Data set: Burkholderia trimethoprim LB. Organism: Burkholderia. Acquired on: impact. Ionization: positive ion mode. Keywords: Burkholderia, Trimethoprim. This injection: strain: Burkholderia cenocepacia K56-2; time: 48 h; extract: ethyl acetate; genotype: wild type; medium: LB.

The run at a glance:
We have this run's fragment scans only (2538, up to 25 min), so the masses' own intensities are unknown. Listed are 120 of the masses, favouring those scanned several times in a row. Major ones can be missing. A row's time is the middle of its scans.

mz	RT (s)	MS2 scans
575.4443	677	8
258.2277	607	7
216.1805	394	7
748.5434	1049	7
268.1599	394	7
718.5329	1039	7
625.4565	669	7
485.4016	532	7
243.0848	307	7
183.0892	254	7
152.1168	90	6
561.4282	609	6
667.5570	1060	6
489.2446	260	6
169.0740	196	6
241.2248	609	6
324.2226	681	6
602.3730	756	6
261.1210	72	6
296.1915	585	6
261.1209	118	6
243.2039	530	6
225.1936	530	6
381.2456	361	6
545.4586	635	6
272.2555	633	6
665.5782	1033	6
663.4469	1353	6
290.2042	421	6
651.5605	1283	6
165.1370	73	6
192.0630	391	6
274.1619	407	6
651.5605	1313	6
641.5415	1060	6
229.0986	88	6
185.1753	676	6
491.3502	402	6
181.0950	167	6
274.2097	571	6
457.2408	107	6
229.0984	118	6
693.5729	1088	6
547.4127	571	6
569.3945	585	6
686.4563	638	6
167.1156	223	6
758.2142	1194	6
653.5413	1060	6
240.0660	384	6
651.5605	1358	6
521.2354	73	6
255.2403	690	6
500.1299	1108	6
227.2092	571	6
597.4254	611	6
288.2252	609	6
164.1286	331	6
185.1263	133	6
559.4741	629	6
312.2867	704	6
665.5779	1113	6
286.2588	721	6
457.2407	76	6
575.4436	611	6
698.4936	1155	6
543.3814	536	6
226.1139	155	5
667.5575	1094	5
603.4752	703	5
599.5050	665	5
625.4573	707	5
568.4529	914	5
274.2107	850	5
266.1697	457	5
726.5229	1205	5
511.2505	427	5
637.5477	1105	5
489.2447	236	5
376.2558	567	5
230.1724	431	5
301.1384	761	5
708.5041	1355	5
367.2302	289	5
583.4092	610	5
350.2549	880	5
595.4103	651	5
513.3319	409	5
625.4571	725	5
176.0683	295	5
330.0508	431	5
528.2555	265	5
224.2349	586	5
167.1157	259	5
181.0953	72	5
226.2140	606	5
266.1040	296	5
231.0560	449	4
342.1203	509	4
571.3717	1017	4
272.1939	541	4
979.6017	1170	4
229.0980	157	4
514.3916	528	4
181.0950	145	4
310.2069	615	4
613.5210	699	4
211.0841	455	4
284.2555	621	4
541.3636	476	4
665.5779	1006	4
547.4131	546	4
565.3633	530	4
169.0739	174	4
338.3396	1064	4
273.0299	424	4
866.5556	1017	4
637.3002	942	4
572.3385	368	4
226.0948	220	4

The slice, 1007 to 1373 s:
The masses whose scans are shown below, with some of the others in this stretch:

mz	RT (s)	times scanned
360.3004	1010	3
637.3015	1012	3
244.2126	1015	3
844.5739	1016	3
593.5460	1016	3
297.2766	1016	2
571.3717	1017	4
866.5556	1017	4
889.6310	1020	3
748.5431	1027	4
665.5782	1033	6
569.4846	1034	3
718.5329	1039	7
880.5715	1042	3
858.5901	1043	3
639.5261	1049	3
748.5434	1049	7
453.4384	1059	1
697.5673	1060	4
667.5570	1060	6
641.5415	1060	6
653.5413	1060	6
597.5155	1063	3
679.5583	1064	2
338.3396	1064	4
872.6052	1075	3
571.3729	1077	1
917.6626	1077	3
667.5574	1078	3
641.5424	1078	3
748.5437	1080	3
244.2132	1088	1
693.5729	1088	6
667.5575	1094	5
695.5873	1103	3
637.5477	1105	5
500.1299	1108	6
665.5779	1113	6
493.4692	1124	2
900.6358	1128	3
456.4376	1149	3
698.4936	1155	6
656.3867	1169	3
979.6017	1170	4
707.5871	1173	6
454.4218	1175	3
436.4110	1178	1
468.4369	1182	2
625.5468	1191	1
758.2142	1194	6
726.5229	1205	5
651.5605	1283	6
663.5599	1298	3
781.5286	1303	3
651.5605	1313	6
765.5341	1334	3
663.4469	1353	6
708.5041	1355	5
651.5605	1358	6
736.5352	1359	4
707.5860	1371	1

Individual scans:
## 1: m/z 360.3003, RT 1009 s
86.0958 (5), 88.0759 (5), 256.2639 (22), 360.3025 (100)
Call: Likely formula C21H42ClNO ([M+H]+, ion C21H43ClNO+). Confidence 0.90. Class: Fatty Acyls. A better scan would help confirm this.
Possible structures for C21H42ClNO [M+H]+ (probability): CCCCCCCCCCCCCCCC(=O)NCCCCCCl (in silico) (0.20) | other (0.80)
Peak formulas, by exact mass: 360.3025: C21H43ClNO+ precursor | 256.2639: C16H34NO+ | 88.0759: C4H10NO+ | 86.0958: C5H12N+

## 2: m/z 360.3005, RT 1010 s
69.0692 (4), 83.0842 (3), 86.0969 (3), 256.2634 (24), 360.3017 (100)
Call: Likely formula C21H42ClNO ([M+H]+, ion C21H43ClNO+). A better scan would help confirm this. Confidence 0.90.
Possible structures for C21H42ClNO [M+H]+ (probability): CCCCCCCCCCCCCCCC(=O)NCCCCCCl (in silico) (0.18) | other (0.82)
Peak formulas, by exact mass: 360.3017: C21H43ClNO+ precursor | 256.2634: C16H34NO+ | 86.0969: C5H12N+ | 69.0692: C5H9+

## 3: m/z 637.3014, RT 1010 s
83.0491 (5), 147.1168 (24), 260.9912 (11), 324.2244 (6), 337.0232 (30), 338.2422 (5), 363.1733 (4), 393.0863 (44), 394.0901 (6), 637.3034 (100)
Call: Small ions: 147.1168 C11H15+, 83.0491 C5H7O+. Formula: undetermined. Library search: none.

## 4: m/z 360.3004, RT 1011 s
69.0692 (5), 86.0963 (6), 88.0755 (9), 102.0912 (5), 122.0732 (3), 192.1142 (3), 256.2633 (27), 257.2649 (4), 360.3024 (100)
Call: Likely formula C21H42ClNO ([M+H]+, ion C21H43ClNO+). Confidence 0.97. Class: Fatty Acyls.
Possible structures for C21H42ClNO [M+H]+ (probability): CCCCCCCCCCCCCCCC(=O)NCCCCCCl (in silico) (0.22) | other (0.78)
Peak formulas, by exact mass: 360.3024: C21H43ClNO+ precursor | 256.2633: C16H34NO+ | 192.1142: C9H19ClNO+ | 122.0732: C5H13ClN+ | 102.0912: C5H12NO+ | 88.0755: C4H10NO+ | 86.0963: C5H12N+ | 69.0692: C5H9+

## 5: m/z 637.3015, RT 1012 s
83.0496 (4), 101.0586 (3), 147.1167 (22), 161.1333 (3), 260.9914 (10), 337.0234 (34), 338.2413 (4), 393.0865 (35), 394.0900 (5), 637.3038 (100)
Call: Small ions: 147.1167 C11H15+, 83.0496 C5H7O+. Formula: undetermined. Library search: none.

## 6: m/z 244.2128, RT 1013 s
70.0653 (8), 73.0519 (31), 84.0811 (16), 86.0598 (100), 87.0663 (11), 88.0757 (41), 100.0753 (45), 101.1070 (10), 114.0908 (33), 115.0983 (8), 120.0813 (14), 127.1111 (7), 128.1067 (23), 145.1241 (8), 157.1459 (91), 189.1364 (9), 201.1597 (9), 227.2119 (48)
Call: Small ions: 101.1070 C5H13N2+. Formula: undetermined. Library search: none.

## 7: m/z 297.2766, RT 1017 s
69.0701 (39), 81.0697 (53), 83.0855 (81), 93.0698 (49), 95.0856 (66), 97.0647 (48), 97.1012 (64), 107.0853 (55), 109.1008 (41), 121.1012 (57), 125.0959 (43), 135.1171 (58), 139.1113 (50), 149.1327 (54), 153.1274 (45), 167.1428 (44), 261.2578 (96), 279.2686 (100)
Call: Composition C19H37O2+; not identified further. Confidence 1.00.
Peak formulas, by exact mass: 279.2686: C19H35O+ | 261.2578: C19H33+ | 167.1428: C11H19O+ | 153.1274: C10H17O+ | 149.1327: C11H17+ | 139.1113: C9H15O+ | 135.1171: C10H15+ | 125.0959: C8H13O+ | 121.1012: C9H13+ | 109.1008: C8H13+ | 107.0853: C8H11+ | 97.1012: C7H13+ | 97.0647: C6H9O+ | 95.0856: C7H11+ | 93.0698: C7H9+ | 83.0855: C6H11+ | 81.0697: C6H9+ | 69.0701: C5H9+

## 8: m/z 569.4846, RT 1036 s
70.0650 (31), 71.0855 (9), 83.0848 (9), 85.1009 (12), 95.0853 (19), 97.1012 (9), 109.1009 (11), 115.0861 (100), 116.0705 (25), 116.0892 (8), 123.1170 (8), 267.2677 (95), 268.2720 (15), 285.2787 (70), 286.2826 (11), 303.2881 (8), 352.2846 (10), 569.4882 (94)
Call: Likely formula C33H64N2O5 ([M+H]+, ion C33H65N2O5+). Confidence 0.98. Class: Carboxylic acids and derivatives.
Possible structures for C33H64N2O5 [M+H]+ (probability): 5-amino-2-(8-dodecanoyloxyhexadecanoylamino)pentanoic acid, CCCCCCCCCCCC(=O)OC(CCCCCCCC)CCCCCCC(=O)NC(CCCN)C(=O)O (0.20) | CCCCCCCCCCCCCC(CC(=O)NC(CCCN)C(=O)O)OC(=O)CCCCCCCCCCC (in silico) (0.06) | CCCCCCCCCCCC(=O)OC(CCCCCCC)CCCCCCCC(=O)NC(CCCN)C(=O)O (in silico) (0.03) | other (0.71)
Peak formulas, by exact mass: 569.4882: C33H65N2O5+ precursor | 352.2846: C21H38NO3+ | 303.2881: C18H39O3+ | 285.2787: C18H37O2+ | 267.2677: C18H35O+ | 123.1170: C9H15+ | 116.0705: C5H10NO2+ | 115.0861: C5H11N2O+ | 109.1009: C8H13+ | 97.1012: C7H13+ | 95.0853: C7H11+ | 85.1009: C6H13+ | 83.0848: C6H11+ | 71.0855: C5H11+ | 70.0650: C4H8N+

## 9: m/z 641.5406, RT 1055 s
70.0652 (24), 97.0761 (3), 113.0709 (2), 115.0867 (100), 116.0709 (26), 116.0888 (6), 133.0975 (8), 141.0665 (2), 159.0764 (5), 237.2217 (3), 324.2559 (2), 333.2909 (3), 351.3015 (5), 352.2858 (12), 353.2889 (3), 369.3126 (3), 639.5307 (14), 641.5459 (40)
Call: Likely formula C37H72N2O6 ([M+H]+, ion C37H73N2O6+). Confidence 0.83. Class: Carboxylic acids and derivatives.
Peak formulas, by exact mass: 641.5459: C37H73N2O6+ precursor | 352.2858: C24H36N2+• | 159.0764: C6H11N2O3+ | 133.0975: C5H13N2O2+ | 116.0709: C5H10NO2+ | 115.0867: C5H11N2O+ | 70.0652: C4H8N+

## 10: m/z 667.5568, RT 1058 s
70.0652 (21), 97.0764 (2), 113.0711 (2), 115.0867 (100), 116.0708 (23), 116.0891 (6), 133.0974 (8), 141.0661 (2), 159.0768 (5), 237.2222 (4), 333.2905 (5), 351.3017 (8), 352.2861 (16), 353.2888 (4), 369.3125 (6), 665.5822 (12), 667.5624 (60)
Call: Likely formula C39H74N2O6 ([M+H]+, ion C39H75N2O6+). Confidence 0.87. Class: Carboxylic acids and derivatives.
Possible structures for C39H74N2O6 [M+H]+ (probability): CCCCCCC=CCCCCCCCC(O)CC(=O)OC(CCCCCCCCCCCCC)CC(=O)NC(CCCN)C(=O)O (in silico) (0.11) | other (0.89)
Peak formulas, by exact mass: 667.5624: C39H75N2O6+ precursor | 352.2861: C24H36N2+• | 333.2905: C21H37N2O+ | 159.0768: C6H11N2O3+ | 133.0974: C5H13N2O2+ | 116.0708: C5H10NO2+ | 115.0867: C5H11N2O+ | 70.0652: C4H8N+

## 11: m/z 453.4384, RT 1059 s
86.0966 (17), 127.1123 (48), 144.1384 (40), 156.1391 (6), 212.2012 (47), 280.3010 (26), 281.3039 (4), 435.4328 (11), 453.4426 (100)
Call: Small ions: 144.1384 C8H18NO+, 86.0966 C5H12N+. Formula: undetermined. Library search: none.

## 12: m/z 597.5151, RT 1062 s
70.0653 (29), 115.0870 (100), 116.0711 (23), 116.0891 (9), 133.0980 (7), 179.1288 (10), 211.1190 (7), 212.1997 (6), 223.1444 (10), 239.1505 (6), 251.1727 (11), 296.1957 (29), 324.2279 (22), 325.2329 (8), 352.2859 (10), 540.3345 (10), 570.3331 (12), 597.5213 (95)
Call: Likely formula C35H68N2O5 ([M+H]+, ion C35H69N2O5+). Confidence 0.93.
Possible structures for C35H68N2O5 [M+H]+ (probability): NAOrn 14:0/16:0, CCCCCCCCCCCCCC(=O)OC(CCCCCCCC)CCCCCCC(=O)NC(CCCN)C(=O)O (0.08) | 5-amino-2-(9-decanoyloxyicosanoylamino)pentanoic acid, CCCCCCCCCCCC(CCCCCCCC(=O)NC(CCCN)C(=O)O)OC(=O)CCCCCCCCC (0.04) | 5-amino-2-(9-undecanoyloxynonadecanoylamino)pentanoic acid, CCCCCCCCCCC(=O)OC(CCCCCCCCCC)CCCCCCCC(=O)NC(CCCN)C(=O)O (0.03) | 5-amino-2-(9-dodecanoyloxyoctadecanoylamino)pentanoic acid, CCCCCCCCCCCC(=O)OC(CCCCCCCCC)CCCCCCCC(=O)NC(CCCN)C(=O)O (0.03) | other (0.82)
Peak formulas, by exact mass: 597.5213: C35H69N2O5+ precursor | 324.2279: C19H32O4+• | 223.1444: C12H19N2O2+ | 212.1997: C13H26NO+ | 116.0711: C5H10NO2+ | 115.0870: C5H11N2O+ | 70.0653: C4H8N+

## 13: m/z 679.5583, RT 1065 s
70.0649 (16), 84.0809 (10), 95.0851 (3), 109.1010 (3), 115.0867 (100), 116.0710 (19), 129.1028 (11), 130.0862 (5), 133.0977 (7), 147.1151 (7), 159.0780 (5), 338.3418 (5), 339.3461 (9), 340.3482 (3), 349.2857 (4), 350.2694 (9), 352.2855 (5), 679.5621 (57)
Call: Ion formula probably C40H75N2O6+. This ion alone may not settle the call. Confidence 0.59.
Peak formulas, by exact mass: 679.5621: C40H75N2O6+ precursor | 350.2694: C21H36NO3+ | 349.2857: C21H37N2O2+ | 338.3418: C22H44NO+ | 133.0977: C5H13N2O2+ | 130.0862: C6H12NO2+ | 129.1028: C6H13N2O+ | 116.0710: C5H10NO2+ | 115.0867: C5H11N2O+ | 84.0809: C5H10N+ | 70.0649: C4H8N+

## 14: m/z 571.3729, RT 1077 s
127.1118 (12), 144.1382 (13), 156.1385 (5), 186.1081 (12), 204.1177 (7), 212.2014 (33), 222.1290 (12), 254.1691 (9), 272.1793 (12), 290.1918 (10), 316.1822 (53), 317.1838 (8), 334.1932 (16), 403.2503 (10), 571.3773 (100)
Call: Small ions: 156.1385 C9H18NO+, 144.1382 C8H18NO+, 127.1118 C8H15O+. Formula: undetermined. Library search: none.

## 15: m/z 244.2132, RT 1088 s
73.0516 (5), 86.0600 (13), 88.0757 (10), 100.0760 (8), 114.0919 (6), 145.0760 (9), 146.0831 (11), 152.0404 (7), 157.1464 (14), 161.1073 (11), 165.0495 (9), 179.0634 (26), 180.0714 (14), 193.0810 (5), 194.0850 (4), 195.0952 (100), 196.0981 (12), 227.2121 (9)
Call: Formula: undetermined. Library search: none.

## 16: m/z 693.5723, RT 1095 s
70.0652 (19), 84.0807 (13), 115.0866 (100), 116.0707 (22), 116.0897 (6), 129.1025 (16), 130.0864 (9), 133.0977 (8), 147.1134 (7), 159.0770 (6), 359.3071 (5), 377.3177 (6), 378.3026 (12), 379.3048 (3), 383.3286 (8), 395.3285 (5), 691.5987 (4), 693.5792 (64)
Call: Likely formula C41H76N2O6 ([M+H]+, ion C41H77N2O6+). Confidence 0.90.
Peak formulas, by exact mass: 693.5792: C41H77N2O6+ precursor | 378.3026: C26H38N2+• | 377.3177: C28H41+ | 133.0977: C5H13N2O2+ | 130.0864: C6H12NO2+ | 129.1025: C6H13N2O+ | 116.0707: C5H10NO2+ | 115.0866: C5H11N2O+ | 84.0807: C5H10N+ | 70.0652: C4H8N+

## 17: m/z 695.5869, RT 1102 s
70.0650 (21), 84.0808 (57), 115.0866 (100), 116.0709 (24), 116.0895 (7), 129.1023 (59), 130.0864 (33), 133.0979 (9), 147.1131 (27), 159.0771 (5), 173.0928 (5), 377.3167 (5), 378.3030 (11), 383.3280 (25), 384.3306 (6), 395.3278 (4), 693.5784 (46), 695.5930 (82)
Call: Likely formula C41H78N2O6 ([M+H]+, ion C41H79N2O6+). Confidence 0.93.
Peak formulas, by exact mass: 695.5930: C41H79N2O6+ precursor | 378.3030: C26H38N2+• | 377.3167: C23H41N2O2+ | 147.1131: C6H15N2O2+ | 130.0864: C6H12NO2+ | 129.1023: C6H13N2O+ | 116.0709: C5H10NO2+ | 115.0866: C5H11N2O+ | 84.0808: C5H10N+ | 70.0650: C4H8N+

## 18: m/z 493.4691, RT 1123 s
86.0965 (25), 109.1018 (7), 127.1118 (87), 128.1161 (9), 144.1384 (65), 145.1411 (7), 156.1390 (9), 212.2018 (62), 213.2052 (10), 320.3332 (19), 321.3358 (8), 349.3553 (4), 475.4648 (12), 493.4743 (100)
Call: Small ions: 144.1384 C8H18NO+, 127.1118 C8H15O+, 86.0965 C5H12N+. Formula: undetermined. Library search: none.

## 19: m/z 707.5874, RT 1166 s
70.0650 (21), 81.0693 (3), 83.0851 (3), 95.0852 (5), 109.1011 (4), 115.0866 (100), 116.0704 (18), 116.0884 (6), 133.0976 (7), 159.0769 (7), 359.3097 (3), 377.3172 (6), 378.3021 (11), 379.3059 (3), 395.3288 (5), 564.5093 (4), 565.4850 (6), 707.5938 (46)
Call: Likely formula C42H78N2O6 ([M+H]+, ion C42H79N2O6+). Confidence 0.85. Class: Carboxylic acids and derivatives.
Peak formulas, by exact mass: 707.5938: C42H79N2O6+ precursor | 378.3021: C26H38N2+• | 159.0769: C6H11N2O3+ | 133.0976: C5H13N2O2+ | 116.0704: C5H10NO2+ | 115.0866: C5H11N2O+ | 109.1011: C8H13+ | 95.0852: C7H11+ | 70.0650: C4H8N+

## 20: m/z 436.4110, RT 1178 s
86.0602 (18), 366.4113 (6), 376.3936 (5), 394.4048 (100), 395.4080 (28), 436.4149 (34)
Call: Composition C28H54NO2+; not identified further. This ion alone may not settle the call. Confidence 0.97.
Peak formulas, by exact mass: 436.4149: C28H54NO2+ precursor | 394.4048: C26H52NO+ | 376.3936: C26H50N+ | 86.0602: C4H8NO+

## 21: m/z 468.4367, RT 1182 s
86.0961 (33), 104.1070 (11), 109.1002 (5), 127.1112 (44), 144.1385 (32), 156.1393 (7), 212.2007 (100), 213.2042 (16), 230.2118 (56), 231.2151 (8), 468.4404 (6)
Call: Tentatively 2-(hexadecanoylamino)ethyl undecanoate, CCCCCCCCCCCCCCCC(=O)NCCOC(=O)CCCCCCCCCC or a related isomer (C29H57NO3, [M+H]+). Confidence 0.51. Class: Fatty Acyls.
Peak formulas, by exact mass: 468.4404: C29H58NO3+ precursor | 230.2118: C13H28NO2+ | 212.2007: C13H26NO+ | 144.1385: C8H18NO+ | 127.1112: C8H15O+ | 109.1002: C8H13+ | 104.1070: C5H14NO+ | 86.0961: C5H12N+

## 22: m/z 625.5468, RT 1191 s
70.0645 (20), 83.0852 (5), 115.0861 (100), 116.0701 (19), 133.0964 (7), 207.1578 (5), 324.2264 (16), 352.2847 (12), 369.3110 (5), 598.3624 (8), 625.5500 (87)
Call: Likely formula C37H72N2O5 ([M+H]+, ion C37H73N2O5+). Confidence 0.96. Class: Carboxylic acids and derivatives.
Possible structures for C37H72N2O5 [M+H]+ (probability): CCCCCCCCCCCCCCCC(=O)OC(CCCCCCCCCCCCC)CC(=O)NC(CCCN)C(=O)O (0.20) | CCCCCCCCCCCCCCCC(=O)OC(CCCCCCCC)CCCCCCC(=O)NC(CCCN)C(=O)O (0.05) | other (0.75)
Peak formulas, by exact mass: 625.5500: C37H73N2O5+ precursor | 369.3110: C21H41N2O3+ | 352.2847: C21H38NO3+ | 207.1578: C10H23O4+ | 133.0964: C5H13N2O2+ | 116.0701: C5H10NO2+ | 115.0861: C5H11N2O+ | 83.0852: C6H11+ | 70.0645: C4H8N+

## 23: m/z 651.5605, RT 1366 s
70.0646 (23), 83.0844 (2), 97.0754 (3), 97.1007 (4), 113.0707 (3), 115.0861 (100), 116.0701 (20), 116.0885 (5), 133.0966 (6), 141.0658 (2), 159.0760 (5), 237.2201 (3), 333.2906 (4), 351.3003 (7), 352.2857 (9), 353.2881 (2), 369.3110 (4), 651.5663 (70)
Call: Tentatively CCCCCCCCC=CCCCCCCCCCCCC(=O)OC(CCCCC)CCCCCC(=O)NC(CCCN)C(=O)O or a related isomer (C39H74N2O5, [M+H]+). Confidence 0.52.
Peak formulas, by exact mass: 651.5663: C39H75N2O5+ precursor | 351.3003: C21H39N2O2+ | 159.0760: C6H11N2O3+ | 133.0966: C5H13N2O2+ | 116.0701: C5H10NO2+ | 115.0861: C5H11N2O+ | 70.0646: C4H8N+

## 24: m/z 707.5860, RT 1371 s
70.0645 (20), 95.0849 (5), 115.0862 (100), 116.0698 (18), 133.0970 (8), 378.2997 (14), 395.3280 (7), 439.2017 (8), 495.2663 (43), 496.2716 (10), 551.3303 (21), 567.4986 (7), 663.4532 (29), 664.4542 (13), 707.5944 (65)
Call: Ion formula probably C42H79N2O6+. Confidence 0.51.
Peak formulas, by exact mass: 707.5944: C42H79N2O6+ precursor | 567.4986: C35H67O5+ | 378.2997: C23H40NO3+ | 133.0970: C5H13N2O2+ | 116.0698: C5H10NO2+ | 115.0862: C5H11N2O+ | 95.0849: C7H11+ | 70.0645: C4H8N+

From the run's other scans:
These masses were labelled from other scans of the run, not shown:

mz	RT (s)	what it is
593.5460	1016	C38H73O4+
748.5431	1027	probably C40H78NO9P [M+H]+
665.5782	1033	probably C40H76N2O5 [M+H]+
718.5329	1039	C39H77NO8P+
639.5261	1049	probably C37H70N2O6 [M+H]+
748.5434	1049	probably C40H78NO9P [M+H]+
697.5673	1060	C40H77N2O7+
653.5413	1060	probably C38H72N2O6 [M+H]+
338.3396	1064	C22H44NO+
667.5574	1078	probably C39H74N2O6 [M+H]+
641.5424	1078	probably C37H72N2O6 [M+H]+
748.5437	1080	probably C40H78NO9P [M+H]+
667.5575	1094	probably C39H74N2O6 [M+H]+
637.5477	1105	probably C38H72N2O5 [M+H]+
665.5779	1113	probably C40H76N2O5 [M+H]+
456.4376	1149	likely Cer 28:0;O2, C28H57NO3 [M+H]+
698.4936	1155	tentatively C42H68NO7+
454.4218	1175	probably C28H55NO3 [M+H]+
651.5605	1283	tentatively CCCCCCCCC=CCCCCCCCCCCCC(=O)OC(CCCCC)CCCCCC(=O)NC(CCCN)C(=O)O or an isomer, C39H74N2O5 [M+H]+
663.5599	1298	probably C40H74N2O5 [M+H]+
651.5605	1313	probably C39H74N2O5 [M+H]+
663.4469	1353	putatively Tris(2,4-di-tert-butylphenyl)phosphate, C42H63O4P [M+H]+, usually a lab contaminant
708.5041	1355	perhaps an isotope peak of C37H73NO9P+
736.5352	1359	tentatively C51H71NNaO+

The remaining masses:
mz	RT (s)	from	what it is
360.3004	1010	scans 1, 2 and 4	probably C21H42ClNO [M+H]+
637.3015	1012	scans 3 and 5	no label
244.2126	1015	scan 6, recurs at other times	no label (perhaps background, or a peak's tail)
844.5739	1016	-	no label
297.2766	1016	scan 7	C19H37O2+
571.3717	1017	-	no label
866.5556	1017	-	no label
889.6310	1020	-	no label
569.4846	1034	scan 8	probably C33H64N2O5 [M+H]+
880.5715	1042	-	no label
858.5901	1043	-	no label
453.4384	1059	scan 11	no label
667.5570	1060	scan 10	probably C39H74N2O6 [M+H]+
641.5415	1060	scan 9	probably C37H72N2O6 [M+H]+
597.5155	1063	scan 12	probably C35H68N2O5 [M+H]+
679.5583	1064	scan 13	tentatively C40H75N2O6+
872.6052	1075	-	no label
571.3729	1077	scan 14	no label
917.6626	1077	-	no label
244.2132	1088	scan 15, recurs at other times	no label (perhaps background, or a peak's tail)
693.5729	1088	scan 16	probably C41H76N2O6 [M+H]+
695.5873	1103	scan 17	probably C41H78N2O6 [M+H]+
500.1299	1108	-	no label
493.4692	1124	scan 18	no label
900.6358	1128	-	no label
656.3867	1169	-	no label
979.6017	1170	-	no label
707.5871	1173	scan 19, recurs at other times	probably C42H78N2O6 [M+H]+ (perhaps background, or a peak's tail)
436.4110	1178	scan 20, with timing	probably [M+H-H2O]+ of the molecule that gives 454.4218 (C28H55NO3)
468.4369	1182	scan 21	tentatively 2-(hexadecanoylamino)ethyl undecanoate or an isomer, C29H57NO3 [M+H]+
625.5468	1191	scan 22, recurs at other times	probably C37H72N2O5 [M+H]+ (perhaps background, or a peak's tail)
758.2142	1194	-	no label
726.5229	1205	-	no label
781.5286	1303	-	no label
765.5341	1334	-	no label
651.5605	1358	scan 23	tentatively CCCCCCCCC=CCCCCCCCCCCCC(=O)OC(CCCCC)CCCCCC(=O)NC(CCCN)C(=O)O or an isomer, C39H74N2O5 [M+H]+
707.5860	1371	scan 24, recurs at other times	tentatively C42H79N2O6+ (perhaps background, or a peak's tail)

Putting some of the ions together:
- At 1175 s, 2 masses probably come from one molecule, C28H55NO3: 454.4218 [M+H]+ and 436.4110 [M+H-H2O]+.